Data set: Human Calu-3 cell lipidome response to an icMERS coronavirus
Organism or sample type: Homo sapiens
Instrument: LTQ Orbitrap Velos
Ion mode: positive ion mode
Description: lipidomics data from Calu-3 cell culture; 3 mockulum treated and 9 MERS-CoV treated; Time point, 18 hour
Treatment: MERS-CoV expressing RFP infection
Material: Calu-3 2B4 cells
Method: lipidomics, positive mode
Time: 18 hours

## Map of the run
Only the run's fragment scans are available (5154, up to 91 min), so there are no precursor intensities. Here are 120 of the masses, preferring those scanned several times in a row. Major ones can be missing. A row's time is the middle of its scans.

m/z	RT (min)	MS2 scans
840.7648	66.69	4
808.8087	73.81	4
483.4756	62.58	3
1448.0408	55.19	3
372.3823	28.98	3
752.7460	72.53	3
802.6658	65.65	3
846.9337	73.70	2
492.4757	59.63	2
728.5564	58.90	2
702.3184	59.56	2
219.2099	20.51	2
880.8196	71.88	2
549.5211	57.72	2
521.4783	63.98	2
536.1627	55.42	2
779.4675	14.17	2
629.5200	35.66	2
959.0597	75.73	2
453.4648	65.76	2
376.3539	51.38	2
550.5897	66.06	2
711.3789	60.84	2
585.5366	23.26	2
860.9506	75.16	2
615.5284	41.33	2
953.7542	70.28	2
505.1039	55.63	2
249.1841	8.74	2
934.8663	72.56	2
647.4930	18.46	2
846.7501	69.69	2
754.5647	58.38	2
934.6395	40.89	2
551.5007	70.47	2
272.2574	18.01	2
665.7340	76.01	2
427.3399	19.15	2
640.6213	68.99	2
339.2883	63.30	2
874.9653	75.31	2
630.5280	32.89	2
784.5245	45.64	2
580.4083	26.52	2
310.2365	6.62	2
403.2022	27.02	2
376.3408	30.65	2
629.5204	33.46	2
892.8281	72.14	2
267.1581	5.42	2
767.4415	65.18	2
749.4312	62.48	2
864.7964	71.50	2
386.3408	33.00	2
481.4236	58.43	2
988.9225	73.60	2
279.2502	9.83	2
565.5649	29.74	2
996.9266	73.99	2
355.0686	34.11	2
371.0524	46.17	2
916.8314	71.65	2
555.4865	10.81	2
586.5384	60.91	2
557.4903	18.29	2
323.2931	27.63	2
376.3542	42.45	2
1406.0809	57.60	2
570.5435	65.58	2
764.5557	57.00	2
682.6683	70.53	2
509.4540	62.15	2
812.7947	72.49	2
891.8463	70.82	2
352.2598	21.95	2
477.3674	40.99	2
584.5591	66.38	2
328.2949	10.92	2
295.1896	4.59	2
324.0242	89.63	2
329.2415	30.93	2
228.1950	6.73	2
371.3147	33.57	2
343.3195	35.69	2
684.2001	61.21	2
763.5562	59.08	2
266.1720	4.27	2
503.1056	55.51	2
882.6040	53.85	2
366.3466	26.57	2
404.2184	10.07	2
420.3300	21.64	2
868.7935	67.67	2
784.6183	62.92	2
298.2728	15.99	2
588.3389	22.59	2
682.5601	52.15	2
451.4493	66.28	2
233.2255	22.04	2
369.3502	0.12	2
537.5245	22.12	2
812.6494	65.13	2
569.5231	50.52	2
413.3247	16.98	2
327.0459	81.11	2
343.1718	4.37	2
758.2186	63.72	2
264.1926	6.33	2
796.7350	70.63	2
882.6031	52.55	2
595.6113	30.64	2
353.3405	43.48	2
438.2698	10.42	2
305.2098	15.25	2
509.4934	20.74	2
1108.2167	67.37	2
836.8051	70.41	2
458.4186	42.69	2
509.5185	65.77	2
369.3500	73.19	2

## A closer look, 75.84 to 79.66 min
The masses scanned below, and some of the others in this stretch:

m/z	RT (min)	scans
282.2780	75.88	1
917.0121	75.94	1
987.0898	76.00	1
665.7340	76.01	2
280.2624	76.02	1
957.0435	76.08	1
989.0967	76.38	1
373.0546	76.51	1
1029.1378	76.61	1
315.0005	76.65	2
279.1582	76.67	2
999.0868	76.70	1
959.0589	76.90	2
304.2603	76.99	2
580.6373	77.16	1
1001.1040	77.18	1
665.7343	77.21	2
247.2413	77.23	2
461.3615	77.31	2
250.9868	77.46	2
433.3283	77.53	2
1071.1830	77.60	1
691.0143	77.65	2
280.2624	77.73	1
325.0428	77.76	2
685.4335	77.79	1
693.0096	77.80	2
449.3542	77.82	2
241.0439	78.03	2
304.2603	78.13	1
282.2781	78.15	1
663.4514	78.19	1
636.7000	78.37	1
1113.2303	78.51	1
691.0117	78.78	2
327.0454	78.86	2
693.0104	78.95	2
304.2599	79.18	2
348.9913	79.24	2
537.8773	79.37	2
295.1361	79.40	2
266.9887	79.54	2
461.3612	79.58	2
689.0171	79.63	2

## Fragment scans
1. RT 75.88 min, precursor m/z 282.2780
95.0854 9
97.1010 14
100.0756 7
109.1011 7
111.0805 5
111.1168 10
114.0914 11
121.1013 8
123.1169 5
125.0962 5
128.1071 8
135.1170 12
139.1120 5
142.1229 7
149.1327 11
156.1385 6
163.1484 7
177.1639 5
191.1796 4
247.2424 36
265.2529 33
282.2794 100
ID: C18H35NO, seen as [M+H]+: FA 18:1 amide. Belongs to fatty acid amide.
Annotated peaks: 95.0854 C7H11+ | 97.1010 C7H13+ | 100.0756 C5H10NO+ | 109.1011 C8H13+ | 111.0805 C7H11O+ | 111.1168 C8H15+ | 114.0914 C6H12NO+ | 121.1013 C9H13+ | 123.1169 C9H15+ | 125.0962 C8H13O+ | 128.1071 C7H14NO+ | 135.1170 C10H15+ | 139.1120 C9H15O+ | 142.1229 C8H16NO+ | 149.1327 C11H17+ | 156.1385 C9H18NO+ | 247.2424 C18H31+ loss of H2O + NH3 | 265.2529 C18H33O+ loss of NH3 | 282.2794 C18H36NO+ precursor

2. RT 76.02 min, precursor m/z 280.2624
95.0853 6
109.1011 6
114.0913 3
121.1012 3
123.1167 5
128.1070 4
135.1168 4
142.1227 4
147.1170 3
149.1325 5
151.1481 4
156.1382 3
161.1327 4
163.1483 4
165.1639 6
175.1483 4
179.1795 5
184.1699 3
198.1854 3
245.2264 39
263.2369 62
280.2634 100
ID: Ion formula C18H34NO+; adduct and structure open.
Annotated peaks: 95.0853 C7H11+ | 109.1011 C8H13+ | 114.0913 C6H12NO+ | 121.1012 C9H13+ | 123.1167 C9H15+ | 128.1070 C7H14NO+ | 135.1168 C10H15+ | 142.1227 C8H16NO+ | 147.1170 C11H15+ | 149.1325 C11H17+ | 151.1481 C11H19+ | 156.1382 C9H18NO+ | 163.1483 C12H19+ | 165.1639 C12H21+ | 179.1795 C13H23+ | 184.1699 C11H22NO+ loss of C7H12 | 198.1854 C12H24NO+ loss of C6H10 | 245.2264 C18H29+ loss of H2O + NH3 | 263.2369 C18H31O+ loss of NH3 | 280.2634 C18H34NO+ precursor

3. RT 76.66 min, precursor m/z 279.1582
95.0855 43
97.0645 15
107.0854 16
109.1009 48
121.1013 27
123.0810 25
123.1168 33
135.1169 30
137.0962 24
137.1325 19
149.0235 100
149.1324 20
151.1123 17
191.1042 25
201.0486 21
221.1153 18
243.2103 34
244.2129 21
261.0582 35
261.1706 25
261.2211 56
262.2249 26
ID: Ion C16H23O4+, likely [M+H]+ of C16H22O4; structure open. Likely class: Benzene and substituted derivatives.
Annotated peaks: 95.0855 C7H11+ | 97.0645 C6H9O+ | 107.0854 C8H11+ | 109.1009 C8H13+ | 121.1013 C9H13+ | 123.0810 C8H11O+ | 123.1168 C9H15+ | 135.1169 C10H15+ | 137.0962 C9H13O+ | 137.1325 C10H17+ | 149.0235 C8H5O3+ | 149.1324 C11H17+ | 151.1123 C10H15O+

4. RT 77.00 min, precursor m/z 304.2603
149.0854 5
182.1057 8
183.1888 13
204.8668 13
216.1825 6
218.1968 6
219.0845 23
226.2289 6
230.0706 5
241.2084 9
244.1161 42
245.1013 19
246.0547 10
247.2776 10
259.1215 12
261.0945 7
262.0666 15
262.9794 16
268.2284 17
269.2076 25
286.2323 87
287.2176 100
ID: Tentative composition C18H35NNaO+. This ion alone may not settle the call. Some main peaks are unassigned, so the spectrum may be mixed.

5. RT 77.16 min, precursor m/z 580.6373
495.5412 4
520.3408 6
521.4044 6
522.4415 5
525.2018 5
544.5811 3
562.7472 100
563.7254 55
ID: Likely inorganic or metal-containing ion.

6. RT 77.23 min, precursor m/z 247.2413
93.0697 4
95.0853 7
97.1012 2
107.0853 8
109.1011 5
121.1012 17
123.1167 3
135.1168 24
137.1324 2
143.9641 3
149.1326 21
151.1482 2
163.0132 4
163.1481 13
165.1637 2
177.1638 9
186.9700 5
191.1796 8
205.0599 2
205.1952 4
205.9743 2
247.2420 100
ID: Ion formula C18H31+; adduct and structure open.
Annotated peaks: 93.0697 C7H9+ | 95.0853 C7H11+ | 97.1012 C7H13+ | 107.0853 C8H11+ | 109.1011 C8H13+ | 121.1012 C9H13+ | 123.1167 C9H15+ | 135.1168 C10H15+ | 137.1324 C10H17+ | 149.1326 C11H17+ loss of C7H14 | 151.1482 C11H19+ loss of C7H12 | 163.1481 C12H19+ loss of C6H12 | 165.1637 C12H21+ loss of C6H10 | 177.1638 C13H21+ loss of C5H10 | 191.1796 C14H23+ loss of C4H8 | 205.1952 C15H25+ loss of C3H6 | 247.2420 C18H31+ precursor

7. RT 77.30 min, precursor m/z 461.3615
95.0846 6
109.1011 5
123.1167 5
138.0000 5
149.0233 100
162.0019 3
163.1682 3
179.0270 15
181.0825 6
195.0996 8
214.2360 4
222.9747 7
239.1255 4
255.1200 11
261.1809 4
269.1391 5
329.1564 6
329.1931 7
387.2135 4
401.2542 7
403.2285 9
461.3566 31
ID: Tentative composition C29H49O4+.
Candidates for C29H48O4 [M+H]+, with the chance of each: 1-O-decyl 2-O-undecyl benzene-1,2-dicarboxylate, CCCCCCCCCCCOC(=O)c1ccccc1C(=O)OCCCCCCCCCC: 6% | 2-henicosoxycarbonylbenzoic acid, CCCCCCCCCCCCCCCCCCCCCOC(=O)c1ccccc1C(=O)O: 5% | other: 89%
Annotated peaks: 95.0846 C7H11+ | 109.1011 C8H13+ | 123.1167 C9H15+ | 149.0233 C8H5O3+

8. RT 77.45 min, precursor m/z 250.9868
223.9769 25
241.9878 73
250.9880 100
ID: Likely inorganic or metal-containing ion.

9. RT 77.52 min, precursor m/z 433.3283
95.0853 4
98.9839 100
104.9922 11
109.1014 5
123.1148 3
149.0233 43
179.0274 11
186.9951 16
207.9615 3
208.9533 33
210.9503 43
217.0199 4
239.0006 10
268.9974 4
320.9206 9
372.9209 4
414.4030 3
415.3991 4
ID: Tentative composition C27H45O4+. This scan alone may not settle the call. Some main peaks are unassigned, so the spectrum may be mixed.

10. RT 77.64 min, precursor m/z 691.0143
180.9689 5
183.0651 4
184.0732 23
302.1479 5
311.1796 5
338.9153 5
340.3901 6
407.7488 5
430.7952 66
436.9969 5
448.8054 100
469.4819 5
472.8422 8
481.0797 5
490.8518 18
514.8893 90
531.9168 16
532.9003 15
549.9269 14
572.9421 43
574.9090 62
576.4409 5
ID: Likely inorganic or metal-containing ion.

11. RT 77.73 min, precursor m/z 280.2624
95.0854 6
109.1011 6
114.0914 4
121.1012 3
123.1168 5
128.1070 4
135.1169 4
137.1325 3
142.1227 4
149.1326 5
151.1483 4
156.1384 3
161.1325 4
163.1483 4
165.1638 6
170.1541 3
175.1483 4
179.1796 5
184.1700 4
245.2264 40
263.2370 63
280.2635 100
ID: Ion formula C18H34NO+; adduct and structure open. Likely class: Fatty Acyls.
Annotated peaks: 95.0854 C7H11+ | 109.1011 C8H13+ | 114.0914 C6H12NO+ | 121.1012 C9H13+ | 123.1168 C9H15+ | 128.1070 C7H14NO+ | 135.1169 C10H15+ | 137.1325 C10H17+ | 142.1227 C8H16NO+ | 149.1326 C11H17+ | 151.1483 C11H19+ | 156.1384 C9H18NO+ | 163.1483 C12H19+ | 165.1638 C12H21+ | 170.1541 C10H20NO+ | 179.1796 C13H23+ | 184.1700 C11H22NO+ loss of C7H12 | 245.2264 C18H29+ loss of H2O + NH3 | 263.2370 C18H31O+ loss of NH3 | 280.2635 C18H34NO+ precursor

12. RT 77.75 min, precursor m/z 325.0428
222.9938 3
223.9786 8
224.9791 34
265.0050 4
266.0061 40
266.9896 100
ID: Tentative formulas, best first: C9H14N2O9P+, score 0.20. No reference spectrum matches.

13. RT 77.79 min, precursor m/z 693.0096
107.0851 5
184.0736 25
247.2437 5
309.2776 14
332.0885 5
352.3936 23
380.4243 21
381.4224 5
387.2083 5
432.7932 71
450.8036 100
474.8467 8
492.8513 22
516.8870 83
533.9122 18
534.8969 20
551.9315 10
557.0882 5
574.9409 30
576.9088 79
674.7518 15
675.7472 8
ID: Likely inorganic or metal-containing ion.

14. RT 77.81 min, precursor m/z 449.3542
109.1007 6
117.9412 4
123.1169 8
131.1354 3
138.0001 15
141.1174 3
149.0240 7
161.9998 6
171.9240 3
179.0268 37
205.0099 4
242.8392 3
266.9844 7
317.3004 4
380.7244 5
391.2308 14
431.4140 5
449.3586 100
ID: By mass alone: 123.1169 C9H15+, 109.1007 C8H13+. No confident formula. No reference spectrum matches.

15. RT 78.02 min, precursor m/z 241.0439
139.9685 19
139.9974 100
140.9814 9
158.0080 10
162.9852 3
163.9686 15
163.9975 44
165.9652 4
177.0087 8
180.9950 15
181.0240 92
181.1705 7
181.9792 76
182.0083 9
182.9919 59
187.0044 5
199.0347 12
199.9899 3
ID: Likely inorganic or metal-containing ion. This scan alone may not settle the call.

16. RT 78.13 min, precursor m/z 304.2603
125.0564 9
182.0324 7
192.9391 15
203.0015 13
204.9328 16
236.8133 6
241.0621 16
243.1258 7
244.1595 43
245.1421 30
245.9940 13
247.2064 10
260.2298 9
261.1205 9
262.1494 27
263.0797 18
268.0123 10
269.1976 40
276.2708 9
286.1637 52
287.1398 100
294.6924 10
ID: Ion formula C18H35NNaO+; adduct and structure open. This ion alone may not settle the call. Some main peaks are unassigned, so the spectrum may be mixed.

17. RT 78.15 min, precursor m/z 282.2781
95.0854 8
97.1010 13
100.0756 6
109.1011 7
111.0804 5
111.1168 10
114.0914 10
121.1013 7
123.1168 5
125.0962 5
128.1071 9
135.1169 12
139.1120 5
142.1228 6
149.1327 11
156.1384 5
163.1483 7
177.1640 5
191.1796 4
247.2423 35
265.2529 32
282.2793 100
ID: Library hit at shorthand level: FA 18:1 amide | C18H35NO | [M+H]+. (fatty acid amide).
Annotated peaks: 95.0854 C7H11+ | 97.1010 C7H13+ | 100.0756 C5H10NO+ | 109.1011 C8H13+ | 111.0804 C7H11O+ | 111.1168 C8H15+ | 114.0914 C6H12NO+ | 121.1013 C9H13+ | 123.1168 C9H15+ | 125.0962 C8H13O+ | 128.1071 C7H14NO+ | 135.1169 C10H15+ | 139.1120 C9H15O+ | 142.1228 C8H16NO+ | 149.1327 C11H17+ | 156.1384 C9H18NO+ | 247.2423 C18H31+ loss of H2O + NH3 | 265.2529 C18H33O+ loss of NH3 | 282.2793 C18H36NO+ precursor

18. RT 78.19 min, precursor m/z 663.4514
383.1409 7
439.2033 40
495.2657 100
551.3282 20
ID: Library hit: Tris(2,4-di-tert-butylphenyl)phosphate; C42H63O4P; [M+H]+; CC(C)(C)c1ccc(OP(=O)(Oc2ccc(C(C)(C)C)cc2C(C)(C)C)Oc2ccc(C(C)(C)C)cc2C(C)(C)C)c(C(C)(C)C)c1. Compound class: Organic phosphoric acids and derivatives.
Annotated peaks: 383.1409 C22H24O4P+ | 439.2033 C26H32O4P+ | 495.2657 C30H40O4P+ | 551.3282 C34H48O4P+

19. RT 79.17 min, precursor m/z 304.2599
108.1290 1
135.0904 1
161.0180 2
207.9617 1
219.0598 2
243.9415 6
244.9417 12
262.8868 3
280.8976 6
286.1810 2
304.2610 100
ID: Ion formula C18H35NNaO+; adduct and structure open. This ion alone may not settle the call.

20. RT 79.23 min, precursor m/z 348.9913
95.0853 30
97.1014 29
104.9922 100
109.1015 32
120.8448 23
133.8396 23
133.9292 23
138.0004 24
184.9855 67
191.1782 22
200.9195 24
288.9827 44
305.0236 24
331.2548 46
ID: By mass alone: 109.1015 C8H13+, 97.1014 C7H13+, 95.0853 C7H11+. No confident formula. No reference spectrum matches.

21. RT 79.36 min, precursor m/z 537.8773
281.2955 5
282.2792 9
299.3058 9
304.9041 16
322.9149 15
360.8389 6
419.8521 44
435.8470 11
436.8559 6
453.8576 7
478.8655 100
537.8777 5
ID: Likely inorganic or metal-containing ion.

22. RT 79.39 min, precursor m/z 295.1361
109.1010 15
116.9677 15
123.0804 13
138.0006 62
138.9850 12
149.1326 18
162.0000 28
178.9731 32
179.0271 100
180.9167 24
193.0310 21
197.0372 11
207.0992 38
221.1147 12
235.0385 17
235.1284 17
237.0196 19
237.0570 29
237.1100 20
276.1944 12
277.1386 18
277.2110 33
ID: By mass alone: 149.1326 C11H17+, 123.0804 C8H11O+, 109.1010 C8H13+. No confident formula. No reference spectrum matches.

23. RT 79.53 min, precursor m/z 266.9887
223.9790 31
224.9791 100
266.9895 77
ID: Likely inorganic or metal-containing ion.

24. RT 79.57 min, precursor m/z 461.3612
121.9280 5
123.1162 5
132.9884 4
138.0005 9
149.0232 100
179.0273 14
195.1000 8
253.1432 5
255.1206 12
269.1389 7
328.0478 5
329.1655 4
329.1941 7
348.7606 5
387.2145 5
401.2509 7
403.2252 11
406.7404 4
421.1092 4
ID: Tentative composition C29H49O4+.
Candidates for C29H48O4 [M+H]+, with the chance of each: 1-O-decyl 2-O-undecyl benzene-1,2-dicarboxylate, CCCCCCCCCCCOC(=O)c1ccccc1C(=O)OCCCCCCCCCC: 11% | 2-henicosoxycarbonylbenzoic acid, CCCCCCCCCCCCCCCCCCCCCOC(=O)c1ccccc1C(=O)O: 4% | other: 85%
Annotated peaks: 123.1162 C9H15+ | 149.0232 C8H5O3+ | 253.1432 C14H21O4+

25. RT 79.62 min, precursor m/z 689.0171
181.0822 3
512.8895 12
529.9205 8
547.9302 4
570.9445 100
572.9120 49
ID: Likely inorganic or metal-containing ion.

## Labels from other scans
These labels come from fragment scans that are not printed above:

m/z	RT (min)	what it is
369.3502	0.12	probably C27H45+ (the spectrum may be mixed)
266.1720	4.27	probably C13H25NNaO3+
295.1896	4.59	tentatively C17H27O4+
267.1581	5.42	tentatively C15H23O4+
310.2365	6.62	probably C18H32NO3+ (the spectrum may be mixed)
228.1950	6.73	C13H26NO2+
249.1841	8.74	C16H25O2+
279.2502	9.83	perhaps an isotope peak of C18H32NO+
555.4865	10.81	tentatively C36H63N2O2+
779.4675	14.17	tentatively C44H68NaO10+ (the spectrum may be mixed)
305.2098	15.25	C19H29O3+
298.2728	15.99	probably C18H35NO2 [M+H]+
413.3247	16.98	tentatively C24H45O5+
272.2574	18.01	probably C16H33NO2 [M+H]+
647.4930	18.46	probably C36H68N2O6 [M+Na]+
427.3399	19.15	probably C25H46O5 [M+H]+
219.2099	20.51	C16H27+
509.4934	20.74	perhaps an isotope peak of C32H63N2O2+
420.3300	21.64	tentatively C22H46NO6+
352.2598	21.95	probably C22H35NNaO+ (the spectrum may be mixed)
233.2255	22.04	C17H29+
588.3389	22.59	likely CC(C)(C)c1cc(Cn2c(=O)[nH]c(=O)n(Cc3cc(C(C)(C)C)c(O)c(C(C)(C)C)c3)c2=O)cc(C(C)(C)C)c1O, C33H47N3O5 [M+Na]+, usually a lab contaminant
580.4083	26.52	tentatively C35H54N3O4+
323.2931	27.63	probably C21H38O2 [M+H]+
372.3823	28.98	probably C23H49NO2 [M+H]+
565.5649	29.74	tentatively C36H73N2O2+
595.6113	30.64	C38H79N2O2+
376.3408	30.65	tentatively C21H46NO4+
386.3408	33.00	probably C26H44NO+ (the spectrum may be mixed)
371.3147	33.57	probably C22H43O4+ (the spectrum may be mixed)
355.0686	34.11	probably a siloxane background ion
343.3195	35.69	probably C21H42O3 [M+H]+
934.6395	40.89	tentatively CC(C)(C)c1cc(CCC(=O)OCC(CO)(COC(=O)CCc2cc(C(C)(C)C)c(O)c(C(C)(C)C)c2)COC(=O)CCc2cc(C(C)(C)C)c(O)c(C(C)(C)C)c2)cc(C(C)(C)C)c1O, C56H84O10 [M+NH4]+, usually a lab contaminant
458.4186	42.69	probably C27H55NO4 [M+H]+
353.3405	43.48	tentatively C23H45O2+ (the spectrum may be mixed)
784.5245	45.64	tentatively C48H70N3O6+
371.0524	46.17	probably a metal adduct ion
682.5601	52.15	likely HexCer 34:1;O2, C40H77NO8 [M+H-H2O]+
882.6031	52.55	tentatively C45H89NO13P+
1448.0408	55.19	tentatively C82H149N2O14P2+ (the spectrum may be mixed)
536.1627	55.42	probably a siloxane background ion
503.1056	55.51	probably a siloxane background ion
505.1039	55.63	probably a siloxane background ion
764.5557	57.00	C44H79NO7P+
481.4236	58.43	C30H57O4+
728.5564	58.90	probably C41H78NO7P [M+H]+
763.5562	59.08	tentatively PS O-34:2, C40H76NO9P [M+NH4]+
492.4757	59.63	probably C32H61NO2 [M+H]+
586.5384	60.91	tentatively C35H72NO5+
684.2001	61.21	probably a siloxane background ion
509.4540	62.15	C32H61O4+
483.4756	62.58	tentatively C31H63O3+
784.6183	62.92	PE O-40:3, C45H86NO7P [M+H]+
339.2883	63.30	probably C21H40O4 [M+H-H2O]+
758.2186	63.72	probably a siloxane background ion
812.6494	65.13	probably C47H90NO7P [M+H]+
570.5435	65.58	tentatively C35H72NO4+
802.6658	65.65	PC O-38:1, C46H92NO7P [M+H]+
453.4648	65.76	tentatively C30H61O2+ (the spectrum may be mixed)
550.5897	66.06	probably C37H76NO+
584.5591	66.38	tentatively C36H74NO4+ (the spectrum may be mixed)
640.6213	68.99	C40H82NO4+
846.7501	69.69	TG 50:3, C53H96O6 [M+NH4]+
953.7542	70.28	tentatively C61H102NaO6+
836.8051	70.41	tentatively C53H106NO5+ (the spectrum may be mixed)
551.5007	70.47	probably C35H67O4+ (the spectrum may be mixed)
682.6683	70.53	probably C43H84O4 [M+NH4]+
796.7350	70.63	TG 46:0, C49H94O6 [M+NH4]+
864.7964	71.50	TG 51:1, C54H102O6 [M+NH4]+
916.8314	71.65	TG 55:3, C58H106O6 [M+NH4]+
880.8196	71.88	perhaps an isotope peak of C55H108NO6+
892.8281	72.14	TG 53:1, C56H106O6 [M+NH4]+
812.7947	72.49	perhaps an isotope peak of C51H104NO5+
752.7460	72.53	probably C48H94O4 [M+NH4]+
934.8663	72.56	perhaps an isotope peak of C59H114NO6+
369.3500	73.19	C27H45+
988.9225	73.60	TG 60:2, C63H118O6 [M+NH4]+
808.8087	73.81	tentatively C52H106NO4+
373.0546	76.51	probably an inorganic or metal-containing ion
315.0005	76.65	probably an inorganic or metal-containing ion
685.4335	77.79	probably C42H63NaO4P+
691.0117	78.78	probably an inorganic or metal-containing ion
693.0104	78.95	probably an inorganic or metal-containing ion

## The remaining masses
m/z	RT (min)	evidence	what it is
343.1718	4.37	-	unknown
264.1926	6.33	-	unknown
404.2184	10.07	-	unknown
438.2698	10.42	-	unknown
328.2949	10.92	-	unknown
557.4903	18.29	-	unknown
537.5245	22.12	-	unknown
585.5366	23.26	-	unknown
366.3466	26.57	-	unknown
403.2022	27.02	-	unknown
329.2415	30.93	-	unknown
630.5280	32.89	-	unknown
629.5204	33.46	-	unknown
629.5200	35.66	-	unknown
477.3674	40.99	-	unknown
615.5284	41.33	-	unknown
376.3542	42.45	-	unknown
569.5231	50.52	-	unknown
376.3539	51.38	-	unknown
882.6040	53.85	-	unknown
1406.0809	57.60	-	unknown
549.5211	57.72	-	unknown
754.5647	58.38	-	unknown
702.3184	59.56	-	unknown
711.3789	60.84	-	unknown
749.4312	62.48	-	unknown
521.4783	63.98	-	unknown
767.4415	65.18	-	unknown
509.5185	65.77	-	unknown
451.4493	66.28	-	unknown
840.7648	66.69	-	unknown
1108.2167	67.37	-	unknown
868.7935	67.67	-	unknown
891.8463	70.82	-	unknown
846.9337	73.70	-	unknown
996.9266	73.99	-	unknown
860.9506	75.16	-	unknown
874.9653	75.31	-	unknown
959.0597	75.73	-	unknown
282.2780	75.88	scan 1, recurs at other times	putatively FA 18:1 amide, C18H35NO [M+H]+, usually a lab contaminant (perhaps background, or a peak's tail)
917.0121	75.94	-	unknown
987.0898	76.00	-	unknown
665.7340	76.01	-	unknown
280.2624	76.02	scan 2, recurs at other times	C18H34NO+ (perhaps background, or a peak's tail)
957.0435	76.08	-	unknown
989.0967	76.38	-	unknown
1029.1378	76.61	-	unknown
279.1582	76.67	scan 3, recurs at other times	probably C16H22O4 [M+H]+ (perhaps background, or a peak's tail)
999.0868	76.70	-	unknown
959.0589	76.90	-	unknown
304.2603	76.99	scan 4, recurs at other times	tentatively C18H35NNaO+ (the spectrum may be mixed) (perhaps background, or a peak's tail)
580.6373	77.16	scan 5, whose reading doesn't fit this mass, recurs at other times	unknown (perhaps background, or a peak's tail)
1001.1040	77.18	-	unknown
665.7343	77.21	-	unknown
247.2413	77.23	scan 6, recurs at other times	C18H31+ (perhaps background, or a peak's tail)
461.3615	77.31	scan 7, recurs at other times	tentatively C29H49O4+ (perhaps background, or a peak's tail)
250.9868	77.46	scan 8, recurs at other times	probably an inorganic or metal-containing ion (perhaps background, or a peak's tail)
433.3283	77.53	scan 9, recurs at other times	tentatively C27H45O4+ (the spectrum may be mixed) (perhaps background, or a peak's tail)
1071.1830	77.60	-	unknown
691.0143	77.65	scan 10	probably an inorganic or metal-containing ion
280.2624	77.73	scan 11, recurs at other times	C18H34NO+ (perhaps background, or a peak's tail)
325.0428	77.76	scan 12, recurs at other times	unknown (perhaps background, or a peak's tail)
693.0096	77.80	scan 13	probably an inorganic or metal-containing ion
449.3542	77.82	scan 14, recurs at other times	unknown (perhaps background, or a peak's tail)
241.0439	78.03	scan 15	probably an inorganic or metal-containing ion
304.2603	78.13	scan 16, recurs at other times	probably C18H35NNaO+ (the spectrum may be mixed) (perhaps background, or a peak's tail)
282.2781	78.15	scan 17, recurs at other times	putatively FA 18:1 amide, C18H35NO [M+H]+, usually a lab contaminant (perhaps background, or a peak's tail)
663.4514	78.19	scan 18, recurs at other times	putatively Tris(2,4-di-tert-butylphenyl)phosphate, C42H63O4P [M+H]+, usually a lab contaminant (perhaps background, or a peak's tail)
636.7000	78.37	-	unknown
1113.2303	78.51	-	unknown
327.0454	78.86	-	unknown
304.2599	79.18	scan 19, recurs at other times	probably C18H35NNaO+ (perhaps background, or a peak's tail)
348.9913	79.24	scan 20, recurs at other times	unknown (perhaps background, or a peak's tail)
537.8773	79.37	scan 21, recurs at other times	probably an inorganic or metal-containing ion (perhaps background, or a peak's tail)
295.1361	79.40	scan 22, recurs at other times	unknown (perhaps background, or a peak's tail)
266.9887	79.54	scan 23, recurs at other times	probably an inorganic or metal-containing ion (perhaps background, or a peak's tail)
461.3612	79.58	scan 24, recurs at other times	tentatively C29H49O4+ (perhaps background, or a peak's tail)
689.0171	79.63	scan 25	probably an inorganic or metal-containing ion
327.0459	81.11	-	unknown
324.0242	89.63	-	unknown